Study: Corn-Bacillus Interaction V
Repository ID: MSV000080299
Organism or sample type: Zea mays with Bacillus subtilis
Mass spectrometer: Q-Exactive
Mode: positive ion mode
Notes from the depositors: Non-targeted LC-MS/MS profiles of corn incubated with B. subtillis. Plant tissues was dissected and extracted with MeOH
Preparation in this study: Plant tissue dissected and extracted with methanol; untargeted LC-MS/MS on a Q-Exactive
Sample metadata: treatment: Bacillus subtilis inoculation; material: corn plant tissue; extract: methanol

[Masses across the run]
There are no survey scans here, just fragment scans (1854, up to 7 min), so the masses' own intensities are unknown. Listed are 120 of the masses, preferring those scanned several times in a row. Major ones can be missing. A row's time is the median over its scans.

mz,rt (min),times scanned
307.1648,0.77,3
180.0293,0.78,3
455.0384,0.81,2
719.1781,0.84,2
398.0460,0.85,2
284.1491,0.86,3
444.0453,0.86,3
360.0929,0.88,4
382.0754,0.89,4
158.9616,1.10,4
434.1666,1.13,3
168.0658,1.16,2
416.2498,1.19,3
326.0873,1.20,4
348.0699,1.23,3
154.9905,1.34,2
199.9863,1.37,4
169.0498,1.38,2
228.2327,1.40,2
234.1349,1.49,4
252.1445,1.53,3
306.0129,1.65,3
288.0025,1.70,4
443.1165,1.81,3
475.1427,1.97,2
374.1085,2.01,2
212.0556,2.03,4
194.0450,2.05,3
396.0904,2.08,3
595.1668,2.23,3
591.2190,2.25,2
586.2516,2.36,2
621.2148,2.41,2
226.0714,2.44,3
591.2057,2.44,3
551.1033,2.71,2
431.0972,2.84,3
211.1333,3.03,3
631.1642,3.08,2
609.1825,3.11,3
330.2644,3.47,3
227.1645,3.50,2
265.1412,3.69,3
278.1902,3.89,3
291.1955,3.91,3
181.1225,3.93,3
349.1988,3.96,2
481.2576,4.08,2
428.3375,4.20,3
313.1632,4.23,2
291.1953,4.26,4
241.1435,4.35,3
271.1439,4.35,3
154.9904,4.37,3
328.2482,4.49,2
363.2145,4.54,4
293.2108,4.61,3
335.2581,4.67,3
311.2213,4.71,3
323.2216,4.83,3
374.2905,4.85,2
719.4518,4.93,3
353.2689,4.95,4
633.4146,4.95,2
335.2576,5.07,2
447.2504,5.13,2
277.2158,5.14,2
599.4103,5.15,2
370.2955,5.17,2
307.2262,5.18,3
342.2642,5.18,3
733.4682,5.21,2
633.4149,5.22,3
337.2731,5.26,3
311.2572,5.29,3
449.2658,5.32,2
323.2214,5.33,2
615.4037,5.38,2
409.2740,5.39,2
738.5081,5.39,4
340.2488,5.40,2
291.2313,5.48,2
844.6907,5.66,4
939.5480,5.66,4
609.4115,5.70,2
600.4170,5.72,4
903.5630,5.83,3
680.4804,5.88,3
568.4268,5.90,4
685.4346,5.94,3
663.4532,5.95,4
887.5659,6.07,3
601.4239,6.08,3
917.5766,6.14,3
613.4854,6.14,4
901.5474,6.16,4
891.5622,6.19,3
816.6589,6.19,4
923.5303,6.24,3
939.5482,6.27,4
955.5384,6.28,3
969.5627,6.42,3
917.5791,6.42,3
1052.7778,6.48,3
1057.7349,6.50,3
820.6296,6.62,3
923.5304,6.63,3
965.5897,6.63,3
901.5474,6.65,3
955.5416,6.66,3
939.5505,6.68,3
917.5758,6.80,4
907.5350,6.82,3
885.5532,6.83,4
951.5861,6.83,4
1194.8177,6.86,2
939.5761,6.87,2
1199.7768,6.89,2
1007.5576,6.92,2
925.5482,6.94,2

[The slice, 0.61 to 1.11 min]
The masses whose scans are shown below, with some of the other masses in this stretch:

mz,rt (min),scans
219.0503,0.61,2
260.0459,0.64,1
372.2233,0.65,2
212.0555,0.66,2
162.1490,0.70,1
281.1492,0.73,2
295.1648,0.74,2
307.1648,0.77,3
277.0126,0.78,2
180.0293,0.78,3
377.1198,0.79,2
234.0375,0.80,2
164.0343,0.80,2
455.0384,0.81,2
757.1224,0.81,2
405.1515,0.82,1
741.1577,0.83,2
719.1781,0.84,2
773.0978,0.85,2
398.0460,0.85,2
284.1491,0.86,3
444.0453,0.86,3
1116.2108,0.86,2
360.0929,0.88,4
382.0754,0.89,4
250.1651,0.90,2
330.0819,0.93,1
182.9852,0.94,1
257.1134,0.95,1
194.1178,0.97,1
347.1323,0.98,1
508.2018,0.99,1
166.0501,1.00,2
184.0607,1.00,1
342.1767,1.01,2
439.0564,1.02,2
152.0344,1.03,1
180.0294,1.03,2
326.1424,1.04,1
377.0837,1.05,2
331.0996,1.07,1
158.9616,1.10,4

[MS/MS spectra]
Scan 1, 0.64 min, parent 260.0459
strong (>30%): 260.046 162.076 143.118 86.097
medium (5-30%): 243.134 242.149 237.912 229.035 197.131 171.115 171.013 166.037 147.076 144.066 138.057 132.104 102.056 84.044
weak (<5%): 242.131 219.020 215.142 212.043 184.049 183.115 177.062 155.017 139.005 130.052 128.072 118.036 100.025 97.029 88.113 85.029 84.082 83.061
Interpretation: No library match. No formula scored well. By mass alone: 102.056 C4H8NO2+, 97.029 C5H5O2+, 85.029 C4H5O2+, 83.061 C4H7N2+.

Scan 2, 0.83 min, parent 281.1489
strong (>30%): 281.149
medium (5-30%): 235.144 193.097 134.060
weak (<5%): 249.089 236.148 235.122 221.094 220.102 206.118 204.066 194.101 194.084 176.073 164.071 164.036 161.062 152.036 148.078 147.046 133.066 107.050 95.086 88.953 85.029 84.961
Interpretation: Tentative composition C14H21N2O4+. Likely class: Carboxylic acids and derivatives.
Structure candidates for C14H20N2O4 [M+H]+, most likely first:
  CCC(C)C(N=Cc1c(CO)cnc(C)c1O)C(=O)O 0.17
  Val-Tyr, CC(C)C(N)C(=O)NC(Cc1ccc(O)cc1)C(=O)O 0.03
  something else 0.80
Assigned peaks:
  85.029: C4H5O2+
  134.060: C8H8NO+
  164.071: C9H10NO2+
  193.097: C10H13N2O2+
  194.084: C13H10N2+•
  204.066: C11H10NO3+
  206.118: C12H16NO2+
  235.144: C13H19N2O2+
  281.149: precursor

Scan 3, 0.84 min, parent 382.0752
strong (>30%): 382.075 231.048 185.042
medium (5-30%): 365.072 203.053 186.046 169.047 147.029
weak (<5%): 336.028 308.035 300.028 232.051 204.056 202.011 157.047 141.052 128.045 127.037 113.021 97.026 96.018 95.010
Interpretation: Ion C14H17NNaO10+, likely [M+Na]+ of C14H17NO10; structure open. This ion alone may not settle the call.
Assigned peaks:
  147.029: C5H7O5+
  169.047: C6H10NaO4+
  185.042: C6H10NaO5+
  203.053: C6H12NaO6+
  231.048: C7H12NaO7+
  382.075: precursor

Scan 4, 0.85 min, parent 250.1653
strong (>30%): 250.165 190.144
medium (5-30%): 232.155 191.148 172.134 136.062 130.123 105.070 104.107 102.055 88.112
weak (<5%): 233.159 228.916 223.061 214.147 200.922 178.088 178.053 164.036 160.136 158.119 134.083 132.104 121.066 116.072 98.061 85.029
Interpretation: Ion C11H24NO5+, likely [M+H]+ of C11H23NO5; structure open.
Assigned peaks:
  88.112: C5H14N+
  102.055: C4H8NO2+
  104.107: C5H14NO+
  105.070: C8H9+
  130.123: C7H16NO+
  172.134: C9H18NO2+
  190.144: C9H20NO3+
  232.155: C11H22NO4+
  250.165: precursor

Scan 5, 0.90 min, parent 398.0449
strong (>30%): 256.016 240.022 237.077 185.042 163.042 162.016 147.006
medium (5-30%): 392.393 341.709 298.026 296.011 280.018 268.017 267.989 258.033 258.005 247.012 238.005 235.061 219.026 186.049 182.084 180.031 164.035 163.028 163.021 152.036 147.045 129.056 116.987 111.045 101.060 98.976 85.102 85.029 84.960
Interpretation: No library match. Formula candidates: C15H13FN3O7S+, score 0.20. By mass alone: 129.056 C6H9O3+, 101.060 C5H9O2+, 85.102 C6H13+, 85.029 C4H5O2+.

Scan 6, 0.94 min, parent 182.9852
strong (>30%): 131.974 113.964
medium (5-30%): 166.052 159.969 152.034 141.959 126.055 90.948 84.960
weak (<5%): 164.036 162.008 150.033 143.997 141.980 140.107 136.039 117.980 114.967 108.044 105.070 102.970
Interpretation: Likely inorganic or metal-containing ion.

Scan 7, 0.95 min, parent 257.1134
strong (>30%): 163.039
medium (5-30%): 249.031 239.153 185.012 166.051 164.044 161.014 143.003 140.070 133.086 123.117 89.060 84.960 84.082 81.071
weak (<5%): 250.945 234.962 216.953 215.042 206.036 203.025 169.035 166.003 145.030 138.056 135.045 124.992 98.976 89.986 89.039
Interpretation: Tentative composition C11H17N2O5+.
Assigned peaks:
  81.071: C6H9+
  84.082: C5H10N+
  89.060: C4H9O2+
  123.117: C9H15+
  133.086: C6H13O3+
  140.070: C7H10NO2+
  163.039: C9H7O3+

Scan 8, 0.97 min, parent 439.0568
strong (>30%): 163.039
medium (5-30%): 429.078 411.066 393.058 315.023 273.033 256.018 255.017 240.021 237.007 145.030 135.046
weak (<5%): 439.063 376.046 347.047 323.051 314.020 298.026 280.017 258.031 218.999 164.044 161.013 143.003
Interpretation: Probably not a sample metabolite as such: calcium adduct ion, CaC17H19O11+. This scan alone may not settle the call.

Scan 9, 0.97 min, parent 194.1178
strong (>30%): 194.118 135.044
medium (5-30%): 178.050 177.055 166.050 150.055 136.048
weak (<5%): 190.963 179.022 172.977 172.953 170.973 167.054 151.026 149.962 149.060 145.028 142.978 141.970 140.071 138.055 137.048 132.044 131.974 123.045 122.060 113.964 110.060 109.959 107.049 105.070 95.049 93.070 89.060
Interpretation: Ion C11H16NO2+, likely [M+H]+ of C11H15NO2; structure open.
Assigned peaks:
  95.049: C6H7O+
  107.049: C7H7O+
  110.060: C6H8NO+
  132.044: C8H6NO+
  135.044: C8H7O2+
  138.055: C7H8NO2+
  150.055: C8H8NO2+
  194.118: precursor

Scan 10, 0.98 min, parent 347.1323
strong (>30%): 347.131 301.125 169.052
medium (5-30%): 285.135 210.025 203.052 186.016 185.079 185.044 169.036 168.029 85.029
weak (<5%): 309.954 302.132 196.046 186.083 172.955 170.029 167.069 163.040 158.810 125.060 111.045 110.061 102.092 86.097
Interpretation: Ion C13H24NaO9+, likely [M+Na]+ of C13H24O9; structure open. This scan alone may not settle the call.
Assigned peaks:
  85.029: C4H5O2+
  111.045: C6H7O2+
  125.060: C7H9O2+
  167.069: C7H12NaO3+
  185.044: C8H9O5+
  185.079: C7H14NaO4+
  186.016: C7H6O6+•
  203.052: C6H12NaO6+
  301.125: C12H22NaO7+
  347.131: precursor

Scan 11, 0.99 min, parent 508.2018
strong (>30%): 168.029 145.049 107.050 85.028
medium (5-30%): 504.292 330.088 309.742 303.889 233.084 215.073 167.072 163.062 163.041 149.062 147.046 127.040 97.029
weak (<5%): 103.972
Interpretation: Tentative composition C21H34NO13+. This ion alone may not settle the call.
Assigned peaks:
  85.028: C4H5O2+
  97.029: C5H5O2+
  145.049: C6H9O4+
  168.029: C7H6NO4+

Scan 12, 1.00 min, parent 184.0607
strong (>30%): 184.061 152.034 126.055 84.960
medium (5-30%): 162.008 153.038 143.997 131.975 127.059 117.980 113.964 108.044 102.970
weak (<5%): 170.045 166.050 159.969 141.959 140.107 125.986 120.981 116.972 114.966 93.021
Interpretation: Ion C8H10NO4+, likely [M+H]+ of C8H9NO4; structure open.
Assigned peaks:
  108.044: C6H6NO+
  126.055: C6H8NO2+
  152.034: C7H6NO3+
  184.061: precursor

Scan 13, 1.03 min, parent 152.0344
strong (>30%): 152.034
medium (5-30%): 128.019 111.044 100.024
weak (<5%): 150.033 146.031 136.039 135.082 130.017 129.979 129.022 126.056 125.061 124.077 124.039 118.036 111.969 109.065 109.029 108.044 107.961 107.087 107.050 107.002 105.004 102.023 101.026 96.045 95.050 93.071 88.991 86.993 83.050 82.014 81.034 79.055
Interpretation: The ion is C7H6NO3+. This scan alone may not settle the call.

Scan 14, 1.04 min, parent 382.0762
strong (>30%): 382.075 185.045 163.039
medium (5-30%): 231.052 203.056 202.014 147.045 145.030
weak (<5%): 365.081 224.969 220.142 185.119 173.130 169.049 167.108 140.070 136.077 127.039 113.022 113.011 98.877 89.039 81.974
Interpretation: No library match. No formula scored well. Precursor loses C6H12O6 to 202.014. By mass alone: 136.077 C8H10NO+, 89.039 C7H5+.

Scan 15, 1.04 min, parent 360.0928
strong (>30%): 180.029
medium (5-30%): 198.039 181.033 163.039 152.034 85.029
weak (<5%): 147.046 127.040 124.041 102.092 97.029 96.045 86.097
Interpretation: This mass peaks at the same time as that of scan 3, and together they fit one molecule, C14H17NO10, as [M+Na]+ there and [M+H]+ here. The ion is then C14H18NO10+.
Structure candidates for C14H17NO10 [M+H]+, most likely first:
  TRIBOA-glucoside, O=C1C(OC2OC(CO)C(O)C(O)C2O)Oc2cc(O)ccc2N1O 0.43
  something else 0.57
Assigned peaks:
  85.029: C4H5O2+
  152.034: C7H6NO3+
  163.039: C9H7O3+
  180.029: C8H6NO4+
  198.039: C8H8NO5+

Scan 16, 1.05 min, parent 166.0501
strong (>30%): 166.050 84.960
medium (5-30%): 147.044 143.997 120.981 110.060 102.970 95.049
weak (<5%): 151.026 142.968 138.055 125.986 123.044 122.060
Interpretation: Probably not a sample metabolite as such: calcium adduct ion, CaC2H12N3O3+.

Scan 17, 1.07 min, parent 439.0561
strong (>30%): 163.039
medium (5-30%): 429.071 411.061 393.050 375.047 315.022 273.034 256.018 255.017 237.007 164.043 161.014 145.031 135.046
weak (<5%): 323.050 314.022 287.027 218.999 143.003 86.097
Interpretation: Probably not a sample metabolite as such: calcium adduct ion, CaC17H19O11+.

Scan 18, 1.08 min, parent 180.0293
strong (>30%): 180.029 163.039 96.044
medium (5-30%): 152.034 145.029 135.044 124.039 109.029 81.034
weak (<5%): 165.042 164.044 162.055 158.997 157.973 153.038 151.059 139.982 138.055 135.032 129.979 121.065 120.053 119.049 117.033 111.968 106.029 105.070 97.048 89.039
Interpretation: The ion is C8H6NO4+. This scan alone may not settle the call.

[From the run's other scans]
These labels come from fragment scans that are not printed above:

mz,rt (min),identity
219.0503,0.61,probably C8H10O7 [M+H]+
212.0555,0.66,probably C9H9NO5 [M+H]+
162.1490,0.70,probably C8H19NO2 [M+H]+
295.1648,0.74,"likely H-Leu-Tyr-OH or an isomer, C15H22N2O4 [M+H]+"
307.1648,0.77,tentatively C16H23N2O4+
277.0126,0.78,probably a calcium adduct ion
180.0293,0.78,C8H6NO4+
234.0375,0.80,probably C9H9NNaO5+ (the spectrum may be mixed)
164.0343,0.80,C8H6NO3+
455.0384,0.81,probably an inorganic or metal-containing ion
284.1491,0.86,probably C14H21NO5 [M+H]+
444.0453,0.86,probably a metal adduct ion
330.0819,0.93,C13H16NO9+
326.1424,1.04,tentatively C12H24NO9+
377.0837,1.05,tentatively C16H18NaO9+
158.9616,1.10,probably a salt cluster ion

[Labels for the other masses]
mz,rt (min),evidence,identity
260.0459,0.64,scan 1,unassigned
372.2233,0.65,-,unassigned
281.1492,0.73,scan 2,tentatively C14H21N2O4+
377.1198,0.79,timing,probably [M+NH4]+ of the molecule that gives 360.0929 (C14H17NO10)
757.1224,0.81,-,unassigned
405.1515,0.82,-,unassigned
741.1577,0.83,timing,probably [2M+Na]+ of the molecule that gives 360.0929 (C14H17NO10)
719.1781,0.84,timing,probably [2M+H]+ of the molecule that gives 360.0929 (C14H17NO10)
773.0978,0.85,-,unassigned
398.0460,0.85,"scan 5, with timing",probably [M+K]+ of the molecule that gives 360.0929 (C14H17NO10)
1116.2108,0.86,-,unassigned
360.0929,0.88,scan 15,probably C14H17NO10 [M+H]+
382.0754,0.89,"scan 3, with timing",probably [M+Na]+ of the molecule that gives 360.0929 (C14H17NO10)
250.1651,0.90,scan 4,probably C11H23NO5 [M+H]+
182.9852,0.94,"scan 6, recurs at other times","probably an inorganic or metal-containing ion (perhaps background, or a peak's tail)"
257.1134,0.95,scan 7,tentatively C11H17N2O5+
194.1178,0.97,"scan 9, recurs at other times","probably C11H15NO2 [M+H]+ (perhaps background, or a peak's tail)"
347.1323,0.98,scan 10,probably C13H24O9 [M+Na]+
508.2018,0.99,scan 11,tentatively C21H34NO13+
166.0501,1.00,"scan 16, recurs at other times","probably a calcium adduct ion (perhaps background, or a peak's tail)"
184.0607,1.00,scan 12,probably C8H9NO4 [M+H]+
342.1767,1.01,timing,probably [M+NH4]+ of the molecule that gives 347.1323 (C13H24O9)
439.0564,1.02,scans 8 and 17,probably a calcium adduct ion
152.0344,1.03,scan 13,probably C7H6NO3+
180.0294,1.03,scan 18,probably C8H6NO4+
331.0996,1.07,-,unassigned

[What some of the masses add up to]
- At 0.88 min, 6 masses probably come from one molecule, C14H17NO10: 360.0929 [M+H]+, 382.0754 [M+Na]+, 377.1198 [M+NH4]+, 398.0460 [M+K]+, 719.1781 [2M+H]+ and 741.1577 [2M+Na]+.
- At 0.98 min, 2 masses probably come from one molecule, C13H24O9: 347.1323 [M+Na]+ and 342.1767 [M+NH4]+.